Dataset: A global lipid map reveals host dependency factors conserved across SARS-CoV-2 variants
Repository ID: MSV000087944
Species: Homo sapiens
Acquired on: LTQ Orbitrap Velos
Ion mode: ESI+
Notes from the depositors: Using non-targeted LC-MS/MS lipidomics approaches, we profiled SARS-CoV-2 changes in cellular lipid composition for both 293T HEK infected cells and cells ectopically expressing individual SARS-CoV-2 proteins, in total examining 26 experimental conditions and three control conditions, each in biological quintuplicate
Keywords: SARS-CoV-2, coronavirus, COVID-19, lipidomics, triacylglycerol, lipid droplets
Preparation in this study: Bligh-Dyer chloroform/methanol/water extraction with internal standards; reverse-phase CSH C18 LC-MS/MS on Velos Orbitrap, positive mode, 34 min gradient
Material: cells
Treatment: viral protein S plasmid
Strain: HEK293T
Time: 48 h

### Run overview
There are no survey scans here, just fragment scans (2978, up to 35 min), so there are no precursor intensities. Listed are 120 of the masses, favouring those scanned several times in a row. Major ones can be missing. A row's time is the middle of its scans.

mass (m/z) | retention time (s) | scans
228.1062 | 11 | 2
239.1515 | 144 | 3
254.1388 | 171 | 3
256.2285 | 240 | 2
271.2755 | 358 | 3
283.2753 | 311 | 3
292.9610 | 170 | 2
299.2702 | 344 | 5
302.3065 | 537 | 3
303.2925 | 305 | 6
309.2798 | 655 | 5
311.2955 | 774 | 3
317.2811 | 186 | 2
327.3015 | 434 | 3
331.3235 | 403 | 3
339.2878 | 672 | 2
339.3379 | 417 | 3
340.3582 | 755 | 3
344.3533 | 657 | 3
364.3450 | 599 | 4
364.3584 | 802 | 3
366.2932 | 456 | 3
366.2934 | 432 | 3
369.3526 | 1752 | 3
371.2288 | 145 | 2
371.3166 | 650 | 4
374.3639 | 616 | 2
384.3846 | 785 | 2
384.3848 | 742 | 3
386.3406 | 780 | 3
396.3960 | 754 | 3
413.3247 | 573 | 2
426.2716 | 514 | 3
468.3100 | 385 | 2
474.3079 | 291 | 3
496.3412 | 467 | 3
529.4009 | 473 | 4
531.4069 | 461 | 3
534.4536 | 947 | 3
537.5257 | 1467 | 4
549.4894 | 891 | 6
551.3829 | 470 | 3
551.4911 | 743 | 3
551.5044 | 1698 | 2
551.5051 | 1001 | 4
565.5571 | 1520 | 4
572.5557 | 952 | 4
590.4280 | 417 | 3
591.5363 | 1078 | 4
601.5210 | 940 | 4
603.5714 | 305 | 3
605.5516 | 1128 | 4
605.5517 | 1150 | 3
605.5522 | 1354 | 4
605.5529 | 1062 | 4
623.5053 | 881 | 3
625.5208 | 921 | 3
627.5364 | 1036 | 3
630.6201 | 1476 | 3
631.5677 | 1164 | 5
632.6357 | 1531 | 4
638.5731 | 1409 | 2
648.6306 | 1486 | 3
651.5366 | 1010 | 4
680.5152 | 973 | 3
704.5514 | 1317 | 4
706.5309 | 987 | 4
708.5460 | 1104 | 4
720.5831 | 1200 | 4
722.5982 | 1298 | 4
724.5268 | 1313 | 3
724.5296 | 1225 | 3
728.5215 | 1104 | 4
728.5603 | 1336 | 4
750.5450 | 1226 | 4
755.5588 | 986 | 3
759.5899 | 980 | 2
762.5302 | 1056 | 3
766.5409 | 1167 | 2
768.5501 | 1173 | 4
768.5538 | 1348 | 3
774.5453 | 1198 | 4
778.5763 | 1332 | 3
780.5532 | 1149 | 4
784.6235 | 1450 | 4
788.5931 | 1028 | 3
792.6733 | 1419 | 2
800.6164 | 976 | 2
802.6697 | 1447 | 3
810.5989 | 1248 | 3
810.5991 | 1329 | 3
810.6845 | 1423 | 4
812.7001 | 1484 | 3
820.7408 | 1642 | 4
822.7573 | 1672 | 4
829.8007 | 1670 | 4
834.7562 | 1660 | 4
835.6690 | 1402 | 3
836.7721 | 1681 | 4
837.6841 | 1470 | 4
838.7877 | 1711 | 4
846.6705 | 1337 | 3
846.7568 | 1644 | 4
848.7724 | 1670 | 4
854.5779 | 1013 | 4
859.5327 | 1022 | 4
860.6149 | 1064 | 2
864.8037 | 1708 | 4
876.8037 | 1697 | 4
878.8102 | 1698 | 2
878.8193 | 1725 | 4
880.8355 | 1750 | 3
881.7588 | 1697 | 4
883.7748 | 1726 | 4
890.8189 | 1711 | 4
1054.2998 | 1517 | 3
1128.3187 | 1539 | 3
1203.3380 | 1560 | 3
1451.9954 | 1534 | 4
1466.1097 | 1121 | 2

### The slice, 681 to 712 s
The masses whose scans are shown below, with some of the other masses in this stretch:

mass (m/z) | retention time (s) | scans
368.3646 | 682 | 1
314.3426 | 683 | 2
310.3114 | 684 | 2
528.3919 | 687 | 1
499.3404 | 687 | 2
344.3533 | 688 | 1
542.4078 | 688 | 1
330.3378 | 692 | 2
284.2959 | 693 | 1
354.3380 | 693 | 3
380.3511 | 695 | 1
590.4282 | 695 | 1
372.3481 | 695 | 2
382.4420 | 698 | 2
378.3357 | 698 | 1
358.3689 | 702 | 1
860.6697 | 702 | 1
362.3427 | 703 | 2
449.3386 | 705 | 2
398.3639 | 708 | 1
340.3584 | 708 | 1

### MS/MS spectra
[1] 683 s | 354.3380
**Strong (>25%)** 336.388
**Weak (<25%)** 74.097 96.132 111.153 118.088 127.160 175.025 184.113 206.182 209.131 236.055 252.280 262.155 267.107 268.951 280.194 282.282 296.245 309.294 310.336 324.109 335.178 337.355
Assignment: Best ion formula, uncertain: C22H44NO2+. A better scan would help confirm this. Some main peaks are unassigned, so the spectrum may be mixed.

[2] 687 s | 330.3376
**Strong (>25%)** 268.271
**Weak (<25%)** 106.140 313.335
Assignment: Best ion formula, uncertain: C20H44NO2+. Some main peaks are unassigned, so the spectrum may be mixed.

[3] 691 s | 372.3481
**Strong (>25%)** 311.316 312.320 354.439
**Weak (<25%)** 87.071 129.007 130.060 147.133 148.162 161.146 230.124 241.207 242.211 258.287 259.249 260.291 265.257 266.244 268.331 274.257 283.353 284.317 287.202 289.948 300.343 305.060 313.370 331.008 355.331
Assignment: Best ion formula, uncertain: C22H46NO3+. Some main peaks are unassigned, so the spectrum may be mixed.

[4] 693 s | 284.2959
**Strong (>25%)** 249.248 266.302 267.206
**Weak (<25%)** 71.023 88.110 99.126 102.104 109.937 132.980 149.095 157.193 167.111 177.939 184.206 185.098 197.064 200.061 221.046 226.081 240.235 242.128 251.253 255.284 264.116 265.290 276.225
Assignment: Best ion formula, uncertain: C18H38NO+. Some main peaks are unassigned, so the spectrum may be mixed.

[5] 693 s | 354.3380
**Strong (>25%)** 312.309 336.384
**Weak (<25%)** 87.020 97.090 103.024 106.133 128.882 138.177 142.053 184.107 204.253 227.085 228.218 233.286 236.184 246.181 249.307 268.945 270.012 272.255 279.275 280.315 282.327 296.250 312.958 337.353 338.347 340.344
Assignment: Best ion formula, uncertain: C22H44NO2+. Some main peaks are unassigned, so the spectrum may be mixed.

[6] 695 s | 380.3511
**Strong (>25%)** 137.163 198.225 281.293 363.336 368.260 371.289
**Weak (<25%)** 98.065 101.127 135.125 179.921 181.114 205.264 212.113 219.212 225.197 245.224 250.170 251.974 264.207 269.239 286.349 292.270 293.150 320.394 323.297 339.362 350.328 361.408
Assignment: Best ion formula, uncertain: C22H47NNaO2+. This ion alone may not settle the call. Some main peaks are unassigned, so the spectrum may be mixed.

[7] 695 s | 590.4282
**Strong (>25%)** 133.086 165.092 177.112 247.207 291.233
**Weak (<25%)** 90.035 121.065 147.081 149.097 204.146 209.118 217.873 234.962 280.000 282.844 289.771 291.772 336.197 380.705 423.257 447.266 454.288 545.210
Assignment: [M+NH4]+ of C31H56O9; a weak lead is CCCCCCCCCc1ccc(OCCOCCOCCOCCOCCOCCOCCOCCO)cc1 or something close to it. Confidence 0.52.
Assigned peaks: 121.065 C8H9O+; 147.081 C10H11O+; 149.097 C10H13O+; 165.092 C10H13O2+; 209.118 C12H17O3+; 247.207 C17H27O+; 291.233 C19H31O2+
Structure candidates for C31H56O9 [M+NH4]+, most likely first: CCCCCCCCCc1ccc(OCCOCCOCCOCCOCCOCCOCCOCCO)cc1, p=0.33; CCC(C)CCC(CC)c1ccc(OCCOCCOCCOCCOCCOCCOCCOCCO)cc1, p=0.04; CCCCCCC(C)(C)c1ccc(OCCOCCOCCOCCOCCOCCOCCOCCO)cc1, p=0.04; CCCCC(CCCC)c1ccc(OCCOCCOCCOCCOCCOCCOCCOCCO)cc1, p=0.03; none of these, p=0.56

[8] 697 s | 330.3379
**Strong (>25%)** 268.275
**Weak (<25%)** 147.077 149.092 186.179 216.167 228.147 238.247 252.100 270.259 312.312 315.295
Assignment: Best ion formula, uncertain: C20H44NO2+.

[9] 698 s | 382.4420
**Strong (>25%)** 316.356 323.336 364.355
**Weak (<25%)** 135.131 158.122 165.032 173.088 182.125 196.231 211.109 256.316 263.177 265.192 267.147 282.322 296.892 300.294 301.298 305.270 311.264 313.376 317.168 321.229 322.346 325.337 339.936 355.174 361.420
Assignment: Best ion formula, uncertain: C26H56N+. Some main peaks are unassigned, so the spectrum may be mixed.

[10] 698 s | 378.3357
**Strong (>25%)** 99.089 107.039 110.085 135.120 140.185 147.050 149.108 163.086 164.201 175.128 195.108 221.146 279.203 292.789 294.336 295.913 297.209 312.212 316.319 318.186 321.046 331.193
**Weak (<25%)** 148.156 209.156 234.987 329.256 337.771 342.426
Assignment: Best ion formula, uncertain: C22H45NNaO2+. This ion alone may not settle the call. Some main peaks are unassigned, so the spectrum may be mixed.

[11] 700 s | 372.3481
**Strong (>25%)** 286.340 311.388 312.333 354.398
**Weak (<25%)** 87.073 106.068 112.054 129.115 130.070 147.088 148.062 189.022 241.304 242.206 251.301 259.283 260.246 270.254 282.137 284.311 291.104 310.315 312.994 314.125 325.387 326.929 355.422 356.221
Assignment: Best ion formula, uncertain: C22H46NO3+. Some main peaks are unassigned, so the spectrum may be mixed.

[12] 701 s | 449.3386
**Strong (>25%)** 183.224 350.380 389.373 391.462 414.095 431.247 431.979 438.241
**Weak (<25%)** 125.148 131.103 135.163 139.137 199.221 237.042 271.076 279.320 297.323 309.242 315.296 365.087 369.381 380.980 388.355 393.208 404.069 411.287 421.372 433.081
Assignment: Best ion formula, uncertain: C26H45N2O4+. A better scan would help confirm this. Some main peaks are unassigned, so the spectrum may be mixed.

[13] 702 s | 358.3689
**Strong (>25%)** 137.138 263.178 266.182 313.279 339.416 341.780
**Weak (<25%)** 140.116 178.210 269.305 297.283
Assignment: Best ion formula, uncertain: C22H48NO2+.

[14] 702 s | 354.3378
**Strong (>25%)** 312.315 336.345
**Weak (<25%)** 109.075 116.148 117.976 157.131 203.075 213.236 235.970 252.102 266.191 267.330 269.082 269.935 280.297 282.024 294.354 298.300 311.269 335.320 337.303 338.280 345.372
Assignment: Best ion formula, uncertain: C22H44NO2+. A better scan would help confirm this. Some main peaks are unassigned, so the spectrum may be mixed.

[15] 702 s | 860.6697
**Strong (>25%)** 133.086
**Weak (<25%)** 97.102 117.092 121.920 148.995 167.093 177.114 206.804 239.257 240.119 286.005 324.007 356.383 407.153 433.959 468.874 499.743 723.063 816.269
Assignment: C44H94NO14+; most likely C44H90O14 as [M+NH4]+. No structure assigned. A better scan would help confirm this. Confidence 0.86.
Assigned peaks: 97.102 C7H13+; 117.092 C6H13O2+; 133.086 C6H13O3+; 167.093 C6H15O5+
Structure candidates for C44H90O14 [M+NH4]+, most likely first: CCCCCCCCCCCCCCCCCCOCCOCCOCCOCCOCCOCCOCCOCCOCCOCCOCCOCCOCCO, p=0.43; none of these, p=0.57

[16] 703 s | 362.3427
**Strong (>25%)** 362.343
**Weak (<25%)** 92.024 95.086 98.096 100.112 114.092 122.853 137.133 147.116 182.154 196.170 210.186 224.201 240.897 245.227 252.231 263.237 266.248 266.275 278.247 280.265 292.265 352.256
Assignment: A weak lead: FA 18:2 amide of cyclohexylamine, C24H43NO, [M+H]+. Confidence 0.64.
Assigned peaks: 95.086 C7H11+; 98.096 C6H12N+; 100.112 C6H14N+; 114.092 C6H12NO+; 137.133 C10H17+; 147.116 C11H15+; 182.154 C11H20NO+; 196.170 C12H22NO+; 210.186 C13H24NO+; 224.201 C14H26NO+; 245.227 C18H29+; 263.237 C18H31O+; 266.248 C17H32NO+; 280.265 C18H34NO+; 292.265 C19H34NO+; 362.343 precursor

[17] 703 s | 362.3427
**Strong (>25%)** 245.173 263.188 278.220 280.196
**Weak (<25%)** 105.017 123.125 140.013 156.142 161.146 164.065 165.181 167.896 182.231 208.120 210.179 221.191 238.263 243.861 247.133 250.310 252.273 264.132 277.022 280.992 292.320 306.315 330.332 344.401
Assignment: Best ion formula, uncertain: C24H44NO+. Some main peaks are unassigned, so the spectrum may be mixed.

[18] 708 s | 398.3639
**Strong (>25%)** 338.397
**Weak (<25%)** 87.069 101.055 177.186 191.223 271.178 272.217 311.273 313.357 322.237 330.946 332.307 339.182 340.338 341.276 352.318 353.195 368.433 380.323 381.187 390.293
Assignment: Composition C24H48NO3+; not identified further. A better scan would help confirm this. Some main peaks are unassigned, so the spectrum may be mixed.

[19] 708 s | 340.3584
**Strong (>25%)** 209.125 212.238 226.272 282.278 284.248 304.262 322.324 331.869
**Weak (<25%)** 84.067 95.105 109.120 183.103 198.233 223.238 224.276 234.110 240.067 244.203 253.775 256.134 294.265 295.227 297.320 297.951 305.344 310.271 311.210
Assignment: Best ion formula, uncertain: C22H46NO+. Some main peaks are unassigned, so the spectrum may be mixed.

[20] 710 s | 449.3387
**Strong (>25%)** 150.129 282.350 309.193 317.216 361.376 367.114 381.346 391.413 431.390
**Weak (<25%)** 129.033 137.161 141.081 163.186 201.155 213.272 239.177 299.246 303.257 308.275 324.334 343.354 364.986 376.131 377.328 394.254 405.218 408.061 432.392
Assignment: Best ion formula, uncertain: C26H45N2O4+. A better scan would help confirm this. Some main peaks are unassigned, so the spectrum may be mixed.

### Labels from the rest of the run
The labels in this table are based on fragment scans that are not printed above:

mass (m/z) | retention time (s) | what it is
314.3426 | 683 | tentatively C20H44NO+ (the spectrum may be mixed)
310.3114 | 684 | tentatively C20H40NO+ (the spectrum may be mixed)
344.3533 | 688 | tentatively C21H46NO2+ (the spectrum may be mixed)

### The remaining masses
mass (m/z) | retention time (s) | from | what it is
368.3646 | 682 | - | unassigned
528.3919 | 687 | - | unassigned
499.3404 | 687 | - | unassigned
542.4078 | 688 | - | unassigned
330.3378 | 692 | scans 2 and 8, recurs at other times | tentatively C20H44NO2+ (the spectrum may be mixed) (perhaps background, or a peak's tail)
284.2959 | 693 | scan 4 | tentatively C18H38NO+ (the spectrum may be mixed)
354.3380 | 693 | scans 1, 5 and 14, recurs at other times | tentatively C22H44NO2+ (the spectrum may be mixed) (perhaps background, or a peak's tail)
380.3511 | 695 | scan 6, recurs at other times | tentatively C22H47NNaO2+ (the spectrum may be mixed) (perhaps background, or a peak's tail)
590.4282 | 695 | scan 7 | tentatively CCCCCCCCCc1ccc(OCCOCCOCCOCCOCCOCCOCCOCCO)cc1 or an isomer, C31H56O9 [M+NH4]+, usually a lab contaminant
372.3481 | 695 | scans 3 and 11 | tentatively C22H46NO3+ (the spectrum may be mixed)
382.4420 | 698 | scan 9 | tentatively C26H56N+ (the spectrum may be mixed)
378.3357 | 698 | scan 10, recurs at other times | tentatively C22H45NNaO2+ (the spectrum may be mixed) (perhaps background, or a peak's tail)
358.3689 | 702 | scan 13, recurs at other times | tentatively C22H48NO2+ (perhaps background, or a peak's tail)
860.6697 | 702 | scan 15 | probably C44H90O14 [M+NH4]+
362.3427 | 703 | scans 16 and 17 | tentatively FA 18:2 amide of cyclohexylamine, C24H43NO [M+H]+
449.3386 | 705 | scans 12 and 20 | tentatively C26H45N2O4+ (the spectrum may be mixed)
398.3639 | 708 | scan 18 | probably C24H48NO3+ (the spectrum may be mixed)
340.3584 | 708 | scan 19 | tentatively C22H46NO+ (the spectrum may be mixed)